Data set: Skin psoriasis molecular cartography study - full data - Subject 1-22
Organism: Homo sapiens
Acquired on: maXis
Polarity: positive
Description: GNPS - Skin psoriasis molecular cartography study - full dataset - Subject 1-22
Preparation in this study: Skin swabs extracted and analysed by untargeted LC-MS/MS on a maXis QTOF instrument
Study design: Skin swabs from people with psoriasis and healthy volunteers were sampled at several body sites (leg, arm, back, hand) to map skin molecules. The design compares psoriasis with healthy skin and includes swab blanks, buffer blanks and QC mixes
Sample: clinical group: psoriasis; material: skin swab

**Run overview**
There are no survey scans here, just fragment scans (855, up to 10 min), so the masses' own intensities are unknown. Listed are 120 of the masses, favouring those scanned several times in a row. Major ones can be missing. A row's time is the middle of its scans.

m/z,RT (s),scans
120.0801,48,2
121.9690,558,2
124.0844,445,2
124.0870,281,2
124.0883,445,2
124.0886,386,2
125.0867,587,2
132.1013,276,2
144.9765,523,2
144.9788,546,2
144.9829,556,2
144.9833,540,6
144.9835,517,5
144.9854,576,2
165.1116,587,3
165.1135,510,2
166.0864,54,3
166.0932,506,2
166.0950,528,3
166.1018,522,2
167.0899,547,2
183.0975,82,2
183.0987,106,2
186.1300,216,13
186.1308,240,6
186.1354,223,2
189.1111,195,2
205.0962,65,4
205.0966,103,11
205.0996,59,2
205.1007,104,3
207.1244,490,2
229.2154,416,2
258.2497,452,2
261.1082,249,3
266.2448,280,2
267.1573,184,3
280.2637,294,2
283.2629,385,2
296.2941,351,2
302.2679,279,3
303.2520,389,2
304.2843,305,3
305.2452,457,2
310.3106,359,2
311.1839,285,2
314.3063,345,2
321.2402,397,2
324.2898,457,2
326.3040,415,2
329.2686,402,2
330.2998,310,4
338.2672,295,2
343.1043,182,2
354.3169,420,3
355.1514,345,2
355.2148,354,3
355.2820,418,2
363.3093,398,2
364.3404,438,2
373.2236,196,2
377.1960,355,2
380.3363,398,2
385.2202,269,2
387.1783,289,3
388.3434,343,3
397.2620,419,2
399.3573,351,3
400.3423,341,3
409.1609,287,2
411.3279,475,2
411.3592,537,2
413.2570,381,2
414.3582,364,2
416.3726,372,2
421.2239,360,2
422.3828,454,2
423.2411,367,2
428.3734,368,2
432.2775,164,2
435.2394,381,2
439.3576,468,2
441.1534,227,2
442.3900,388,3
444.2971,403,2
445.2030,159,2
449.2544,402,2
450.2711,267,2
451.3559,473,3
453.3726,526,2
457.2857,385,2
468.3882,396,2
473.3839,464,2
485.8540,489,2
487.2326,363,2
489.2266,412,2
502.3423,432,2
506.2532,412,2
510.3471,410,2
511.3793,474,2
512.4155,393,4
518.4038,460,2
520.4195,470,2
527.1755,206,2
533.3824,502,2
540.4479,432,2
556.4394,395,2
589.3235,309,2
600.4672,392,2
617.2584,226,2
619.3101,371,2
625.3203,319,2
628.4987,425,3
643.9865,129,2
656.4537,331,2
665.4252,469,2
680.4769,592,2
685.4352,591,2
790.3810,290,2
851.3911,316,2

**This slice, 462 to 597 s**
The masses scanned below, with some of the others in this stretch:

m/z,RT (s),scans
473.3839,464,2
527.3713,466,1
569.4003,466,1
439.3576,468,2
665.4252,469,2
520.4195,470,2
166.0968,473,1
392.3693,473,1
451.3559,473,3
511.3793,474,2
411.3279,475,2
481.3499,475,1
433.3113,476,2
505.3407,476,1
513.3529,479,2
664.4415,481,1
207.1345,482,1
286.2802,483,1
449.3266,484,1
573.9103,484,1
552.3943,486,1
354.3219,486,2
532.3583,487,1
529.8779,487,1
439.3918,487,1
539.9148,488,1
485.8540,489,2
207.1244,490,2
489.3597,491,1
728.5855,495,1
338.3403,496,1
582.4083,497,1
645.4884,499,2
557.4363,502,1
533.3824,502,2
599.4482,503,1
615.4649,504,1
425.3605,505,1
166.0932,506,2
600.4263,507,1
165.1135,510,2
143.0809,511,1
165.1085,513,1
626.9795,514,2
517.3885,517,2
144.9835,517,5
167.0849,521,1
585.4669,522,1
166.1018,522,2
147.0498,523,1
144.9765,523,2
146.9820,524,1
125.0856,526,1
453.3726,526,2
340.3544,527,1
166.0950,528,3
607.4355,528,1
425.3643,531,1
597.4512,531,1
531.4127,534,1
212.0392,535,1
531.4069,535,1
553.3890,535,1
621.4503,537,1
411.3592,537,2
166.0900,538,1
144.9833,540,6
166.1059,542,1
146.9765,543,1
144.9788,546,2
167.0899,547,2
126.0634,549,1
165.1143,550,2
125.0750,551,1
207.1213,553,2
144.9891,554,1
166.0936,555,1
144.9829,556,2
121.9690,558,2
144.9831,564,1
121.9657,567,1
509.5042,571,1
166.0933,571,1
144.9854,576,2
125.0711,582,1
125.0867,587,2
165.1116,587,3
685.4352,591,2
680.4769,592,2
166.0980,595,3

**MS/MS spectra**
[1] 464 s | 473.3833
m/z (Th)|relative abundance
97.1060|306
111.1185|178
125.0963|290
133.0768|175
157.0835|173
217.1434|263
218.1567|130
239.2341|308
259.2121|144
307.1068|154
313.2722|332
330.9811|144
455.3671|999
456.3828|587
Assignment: Tentative composition C27H53O6+. This scan alone may not settle the call.

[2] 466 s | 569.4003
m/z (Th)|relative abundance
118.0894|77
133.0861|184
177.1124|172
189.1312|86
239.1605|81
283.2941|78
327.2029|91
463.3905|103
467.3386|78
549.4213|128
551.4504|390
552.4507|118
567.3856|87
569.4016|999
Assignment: Tentative composition C30H58NaO8+. Another ion of the same compound would help confirm this.

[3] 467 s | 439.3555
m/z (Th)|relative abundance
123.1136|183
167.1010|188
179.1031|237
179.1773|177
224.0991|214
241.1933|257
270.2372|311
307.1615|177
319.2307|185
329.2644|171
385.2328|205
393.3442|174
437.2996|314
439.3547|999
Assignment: Ion formula C30H47O2+; adduct and structure open. This scan alone may not settle the call. Much of the strong signal is not assigned to this ion.

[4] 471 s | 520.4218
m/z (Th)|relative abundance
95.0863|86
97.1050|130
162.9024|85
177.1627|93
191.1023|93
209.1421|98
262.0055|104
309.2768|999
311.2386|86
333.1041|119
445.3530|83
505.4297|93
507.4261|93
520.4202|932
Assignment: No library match. No formula scored well. By mass alone: 95.0863 C7H11+.

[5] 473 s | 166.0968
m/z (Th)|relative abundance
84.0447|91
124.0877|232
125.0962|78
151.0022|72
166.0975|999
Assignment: Tentative composition C8H12N3O+. Estimated probability 0.52.
Peak assignments: 84.0447 C4H6NO+; 124.0877 C6H10N3+; 166.0975 C8H12N3O+ (precursor)

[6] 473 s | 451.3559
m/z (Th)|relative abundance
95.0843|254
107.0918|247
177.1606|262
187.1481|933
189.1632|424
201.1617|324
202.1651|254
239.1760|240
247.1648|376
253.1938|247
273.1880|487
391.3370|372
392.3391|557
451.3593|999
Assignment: Tentatively methyl betulonate, C=C(C)C1CCC2(C(=O)OC)CCC3(C)C(CCC4C5(C)CCC(=O)C(C)(C)C5CCC43C)C12 or a related isomer (C31H48O3, [M+H-H2O]+).

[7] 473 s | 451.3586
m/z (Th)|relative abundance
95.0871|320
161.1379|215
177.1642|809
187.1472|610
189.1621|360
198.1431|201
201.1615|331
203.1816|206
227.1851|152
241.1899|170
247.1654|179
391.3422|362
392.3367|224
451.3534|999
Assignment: Tentative composition C31H47O2+. Much of the strong signal is not assigned to this ion.

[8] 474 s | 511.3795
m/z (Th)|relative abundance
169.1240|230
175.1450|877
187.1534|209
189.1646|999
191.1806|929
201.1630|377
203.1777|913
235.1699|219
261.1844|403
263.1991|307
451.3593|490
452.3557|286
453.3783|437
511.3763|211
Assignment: Ion formula C33H51O4+; adduct and structure open.

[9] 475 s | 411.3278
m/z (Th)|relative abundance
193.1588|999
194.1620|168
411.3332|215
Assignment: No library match. Candidate ion formulas, none certain: C28H43O2+ 0.30.

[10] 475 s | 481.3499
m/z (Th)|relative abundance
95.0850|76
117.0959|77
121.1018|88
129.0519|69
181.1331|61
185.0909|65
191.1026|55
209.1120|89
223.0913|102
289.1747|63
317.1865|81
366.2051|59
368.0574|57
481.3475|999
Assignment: Tentative composition C26H50NaO6+. Another ion of the same compound would help confirm this.

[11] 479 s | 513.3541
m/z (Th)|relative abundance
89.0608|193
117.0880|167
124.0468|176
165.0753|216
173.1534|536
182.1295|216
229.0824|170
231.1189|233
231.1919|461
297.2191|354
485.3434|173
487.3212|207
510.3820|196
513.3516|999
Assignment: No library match. No formula scored well. By mass alone: 89.0608 C4H9O2+. Possible markers: 89.0608 (polyethylene glycol unit).

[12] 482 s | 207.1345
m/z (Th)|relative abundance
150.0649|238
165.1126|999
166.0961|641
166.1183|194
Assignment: Tentative composition C9H15N6+. Estimated probability 0.69.
Structure candidates for C9H14N6 [M+H]+, most likely first: 2-N,2-N-bis(prop-2-enyl)-1,3,5-triazine-2,4,6-triamine, C=CCN(CC=C)c1nc(N)nc(N)n1: 30%; something else: 70%
Peak assignments: 165.1126 C8H13N4+; 166.0961 C6H10N6+•

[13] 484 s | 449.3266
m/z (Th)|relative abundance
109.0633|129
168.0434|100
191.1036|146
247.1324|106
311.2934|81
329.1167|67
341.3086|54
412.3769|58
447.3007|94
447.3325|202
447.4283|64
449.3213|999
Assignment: Tentative composition C25H46NaO5+. Another ion of the same compound would help confirm this.

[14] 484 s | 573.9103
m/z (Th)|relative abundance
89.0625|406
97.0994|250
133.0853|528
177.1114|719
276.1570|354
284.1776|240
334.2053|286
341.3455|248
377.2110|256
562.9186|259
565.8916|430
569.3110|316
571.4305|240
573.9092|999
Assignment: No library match. No formula scored well.

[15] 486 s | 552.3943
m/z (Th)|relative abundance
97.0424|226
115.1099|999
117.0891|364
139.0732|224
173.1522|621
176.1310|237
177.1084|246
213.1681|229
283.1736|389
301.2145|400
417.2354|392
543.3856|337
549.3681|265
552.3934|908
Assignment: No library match. No formula scored well.

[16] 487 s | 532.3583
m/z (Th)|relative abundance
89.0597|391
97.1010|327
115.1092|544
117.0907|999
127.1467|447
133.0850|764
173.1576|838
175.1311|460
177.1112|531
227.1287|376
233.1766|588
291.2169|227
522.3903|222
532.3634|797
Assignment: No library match. No formula scored well. By mass alone: 97.1010 C7H13+, 89.0597 C4H9O2+. Possible markers: 89.0597 (polyethylene glycol unit).

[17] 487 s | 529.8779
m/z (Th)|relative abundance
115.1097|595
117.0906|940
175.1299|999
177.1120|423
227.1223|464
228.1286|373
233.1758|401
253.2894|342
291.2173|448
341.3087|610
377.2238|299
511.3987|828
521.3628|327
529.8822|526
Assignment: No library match. No formula scored well.

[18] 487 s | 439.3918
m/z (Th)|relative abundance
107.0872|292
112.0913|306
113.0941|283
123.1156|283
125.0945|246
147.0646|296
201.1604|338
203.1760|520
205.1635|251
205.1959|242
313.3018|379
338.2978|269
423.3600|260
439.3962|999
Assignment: Tentative composition C31H51O+. This scan alone may not settle the call. Much of the strong signal is not assigned to this ion.

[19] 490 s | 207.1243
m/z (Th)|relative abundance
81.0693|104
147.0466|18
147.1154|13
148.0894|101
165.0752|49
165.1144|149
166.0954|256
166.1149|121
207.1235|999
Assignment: Ion formula C10H15N4O+; adduct and structure open. This scan alone may not settle the call.

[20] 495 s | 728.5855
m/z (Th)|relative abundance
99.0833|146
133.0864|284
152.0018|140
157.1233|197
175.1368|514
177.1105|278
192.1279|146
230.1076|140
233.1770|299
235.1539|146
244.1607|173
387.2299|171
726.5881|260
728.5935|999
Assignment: Tentative composition C38H82NO11+. This scan alone may not settle the call.

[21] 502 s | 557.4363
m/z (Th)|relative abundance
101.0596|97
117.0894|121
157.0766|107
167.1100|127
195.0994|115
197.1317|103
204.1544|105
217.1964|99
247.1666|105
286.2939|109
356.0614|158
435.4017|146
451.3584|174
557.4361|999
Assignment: Tentative composition C30H62NaO7+. Another ion of the same compound would help confirm this.

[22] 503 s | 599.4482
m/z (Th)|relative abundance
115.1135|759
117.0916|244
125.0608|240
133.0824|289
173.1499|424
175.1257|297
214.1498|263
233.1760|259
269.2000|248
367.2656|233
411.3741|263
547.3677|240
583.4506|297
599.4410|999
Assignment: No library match. No formula scored well. By mass alone: 125.0608 C7H9O2+, 117.0916 C6H13O2+.

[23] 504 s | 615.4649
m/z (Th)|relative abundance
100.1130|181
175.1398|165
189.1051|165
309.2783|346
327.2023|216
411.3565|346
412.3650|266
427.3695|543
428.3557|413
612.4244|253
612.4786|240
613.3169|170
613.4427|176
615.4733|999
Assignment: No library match. No formula scored well. By mass alone: 100.1130 C6H14N+.

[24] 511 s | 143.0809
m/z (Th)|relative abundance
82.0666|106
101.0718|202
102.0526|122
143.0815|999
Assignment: Tentative composition C6H11N2O2+. This scan alone may not settle the call.

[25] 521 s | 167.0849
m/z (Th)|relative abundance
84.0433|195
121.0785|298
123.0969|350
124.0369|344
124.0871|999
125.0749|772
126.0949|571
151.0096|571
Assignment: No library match. No formula scored well. Precursor loses C2H2O to 125.0749, CH2O2 to 121.0785.

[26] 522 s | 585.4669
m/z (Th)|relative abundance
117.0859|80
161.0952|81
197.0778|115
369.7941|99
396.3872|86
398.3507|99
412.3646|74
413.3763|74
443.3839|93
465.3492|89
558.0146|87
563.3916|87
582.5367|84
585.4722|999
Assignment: Tentative composition C32H66NaO7+. Another ion of the same compound would help confirm this.

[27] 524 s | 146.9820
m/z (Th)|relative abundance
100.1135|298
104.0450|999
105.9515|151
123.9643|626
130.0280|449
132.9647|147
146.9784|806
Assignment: Reads as inorganic or metal-containing ion. This scan alone may not settle the call. Estimated probability 0.59.

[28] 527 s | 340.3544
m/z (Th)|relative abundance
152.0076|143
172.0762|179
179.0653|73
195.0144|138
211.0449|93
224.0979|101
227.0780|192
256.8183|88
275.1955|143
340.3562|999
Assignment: Tentative composition C22H46NO+. This scan alone may not settle the call.

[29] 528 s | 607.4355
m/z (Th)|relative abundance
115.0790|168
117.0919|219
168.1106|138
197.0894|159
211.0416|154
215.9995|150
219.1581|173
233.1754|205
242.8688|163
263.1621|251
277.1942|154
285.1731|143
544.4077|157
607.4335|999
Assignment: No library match. No formula scored well. By mass alone: 117.0919 C6H13O2+.

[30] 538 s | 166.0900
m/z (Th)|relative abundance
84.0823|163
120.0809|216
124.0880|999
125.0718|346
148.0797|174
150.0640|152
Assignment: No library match. No formula scored well. Precursor loses H2O to 148.0797.

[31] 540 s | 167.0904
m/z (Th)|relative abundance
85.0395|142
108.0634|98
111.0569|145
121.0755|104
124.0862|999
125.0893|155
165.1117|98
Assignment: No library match. No formula scored well. By mass alone: 121.0755 C7H9N2+, 85.0395 C3H5N2O+.

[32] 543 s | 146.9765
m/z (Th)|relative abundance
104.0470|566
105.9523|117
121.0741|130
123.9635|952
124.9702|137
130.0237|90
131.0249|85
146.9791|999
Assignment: Reads as inorganic or metal-containing ion. This scan alone may not settle the call. Estimated probability 0.67.

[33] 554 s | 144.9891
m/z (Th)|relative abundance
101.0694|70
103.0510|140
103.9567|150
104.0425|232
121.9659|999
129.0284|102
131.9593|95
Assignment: Reads as inorganic or metal-containing ion. Estimated probability 0.80.

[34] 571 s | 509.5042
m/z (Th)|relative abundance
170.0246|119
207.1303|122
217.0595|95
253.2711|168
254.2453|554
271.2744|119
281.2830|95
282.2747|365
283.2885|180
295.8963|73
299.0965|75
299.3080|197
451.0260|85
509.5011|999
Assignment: Ion formula C32H65N2O2+; adduct and structure open. This scan alone may not settle the call.

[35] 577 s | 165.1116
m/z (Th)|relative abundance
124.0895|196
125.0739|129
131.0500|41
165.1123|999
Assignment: Tentative composition C6H14N4Na+. This scan alone may not settle the call.

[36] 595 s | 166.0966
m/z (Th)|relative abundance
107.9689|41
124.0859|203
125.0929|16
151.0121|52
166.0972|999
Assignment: Tentative composition C8H12N3O+. Estimated probability 0.51.
Peak assignments: 124.0859 C6H10N3+; 166.0972 C8H12N3O+ (precursor)

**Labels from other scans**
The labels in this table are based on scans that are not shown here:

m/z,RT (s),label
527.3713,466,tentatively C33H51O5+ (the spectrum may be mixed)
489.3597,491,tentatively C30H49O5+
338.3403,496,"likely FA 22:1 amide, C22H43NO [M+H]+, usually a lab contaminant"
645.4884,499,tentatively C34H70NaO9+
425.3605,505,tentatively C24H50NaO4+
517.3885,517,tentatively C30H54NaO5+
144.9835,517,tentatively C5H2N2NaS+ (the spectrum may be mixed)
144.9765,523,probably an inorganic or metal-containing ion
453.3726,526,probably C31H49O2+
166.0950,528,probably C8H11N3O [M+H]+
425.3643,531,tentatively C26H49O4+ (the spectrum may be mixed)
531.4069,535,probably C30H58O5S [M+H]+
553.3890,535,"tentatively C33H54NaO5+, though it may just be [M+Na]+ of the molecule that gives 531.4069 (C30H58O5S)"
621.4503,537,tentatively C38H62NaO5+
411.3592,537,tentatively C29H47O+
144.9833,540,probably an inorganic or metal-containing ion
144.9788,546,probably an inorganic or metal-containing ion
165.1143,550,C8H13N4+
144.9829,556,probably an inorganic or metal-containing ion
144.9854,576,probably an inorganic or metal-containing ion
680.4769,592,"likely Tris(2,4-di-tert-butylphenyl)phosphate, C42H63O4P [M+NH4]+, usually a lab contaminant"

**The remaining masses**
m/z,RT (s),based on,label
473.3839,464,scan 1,tentatively C27H53O6+
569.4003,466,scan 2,"tentatively C30H58NaO8+, in a PEG-type series, so probably a contaminant"
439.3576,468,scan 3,probably C30H47O2+ (the spectrum may be mixed)
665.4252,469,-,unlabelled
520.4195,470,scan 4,unlabelled
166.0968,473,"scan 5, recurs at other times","tentatively C8H12N3O+ (perhaps background, or a peak's tail)"
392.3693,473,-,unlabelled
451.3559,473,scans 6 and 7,"tentatively methyl betulonate or an isomer, C31H48O3 [M+H-H2O]+"
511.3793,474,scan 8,probably C33H51O4+
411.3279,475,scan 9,unlabelled
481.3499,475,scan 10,"tentatively C26H50NaO6+, in a PEG-type series, so probably a contaminant"
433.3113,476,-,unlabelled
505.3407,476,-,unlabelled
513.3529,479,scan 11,unlabelled
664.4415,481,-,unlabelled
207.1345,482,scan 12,tentatively C9H15N6+
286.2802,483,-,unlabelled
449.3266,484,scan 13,tentatively C25H46NaO5+
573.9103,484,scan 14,unlabelled
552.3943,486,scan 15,unlabelled
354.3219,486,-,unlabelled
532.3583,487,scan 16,unlabelled
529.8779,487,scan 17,unlabelled
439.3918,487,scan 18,tentatively C31H51O+ (the spectrum may be mixed)
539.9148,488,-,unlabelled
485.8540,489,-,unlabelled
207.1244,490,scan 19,probably C10H15N4O+
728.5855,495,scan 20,tentatively C38H82NO11+
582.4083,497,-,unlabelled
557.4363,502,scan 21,tentatively C30H62NaO7+
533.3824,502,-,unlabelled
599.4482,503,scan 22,unlabelled
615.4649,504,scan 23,unlabelled
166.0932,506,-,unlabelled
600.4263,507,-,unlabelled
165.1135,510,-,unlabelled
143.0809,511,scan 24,tentatively C6H11N2O2+
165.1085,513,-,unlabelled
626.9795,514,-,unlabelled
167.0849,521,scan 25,unlabelled
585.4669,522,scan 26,tentatively C32H66NaO7+
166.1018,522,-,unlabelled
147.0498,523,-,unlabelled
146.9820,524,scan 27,probably an inorganic or metal-containing ion
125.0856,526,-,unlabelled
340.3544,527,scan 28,tentatively C22H46NO+
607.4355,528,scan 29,unlabelled
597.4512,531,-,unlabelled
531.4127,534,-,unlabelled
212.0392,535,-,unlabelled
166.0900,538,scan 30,unlabelled
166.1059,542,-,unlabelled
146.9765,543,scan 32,probably an inorganic or metal-containing ion
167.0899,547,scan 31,unlabelled
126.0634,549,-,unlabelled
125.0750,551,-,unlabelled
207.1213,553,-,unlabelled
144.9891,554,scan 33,probably an inorganic or metal-containing ion
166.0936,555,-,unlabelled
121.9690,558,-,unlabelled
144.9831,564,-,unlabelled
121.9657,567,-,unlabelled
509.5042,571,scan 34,probably C32H65N2O2+
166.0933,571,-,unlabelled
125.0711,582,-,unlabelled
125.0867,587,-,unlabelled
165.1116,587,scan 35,tentatively C6H14N4Na+
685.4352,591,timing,"probably [M+Na]+ of the molecule that gives 680.4769 (likely Tris(2,4-di-tert-butylphenyl)phosphate), usually a lab contaminant"
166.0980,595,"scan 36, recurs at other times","tentatively C8H12N3O+ (perhaps background, or a peak's tail)"

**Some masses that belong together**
- At 592 s, 2 masses probably come from one molecule, likely Tris(2,4-di-tert-butylphenyl)phosphate (C42H63O4P), usually a lab contaminant: 680.4769 [M+NH4]+ and 685.4352 [M+Na]+.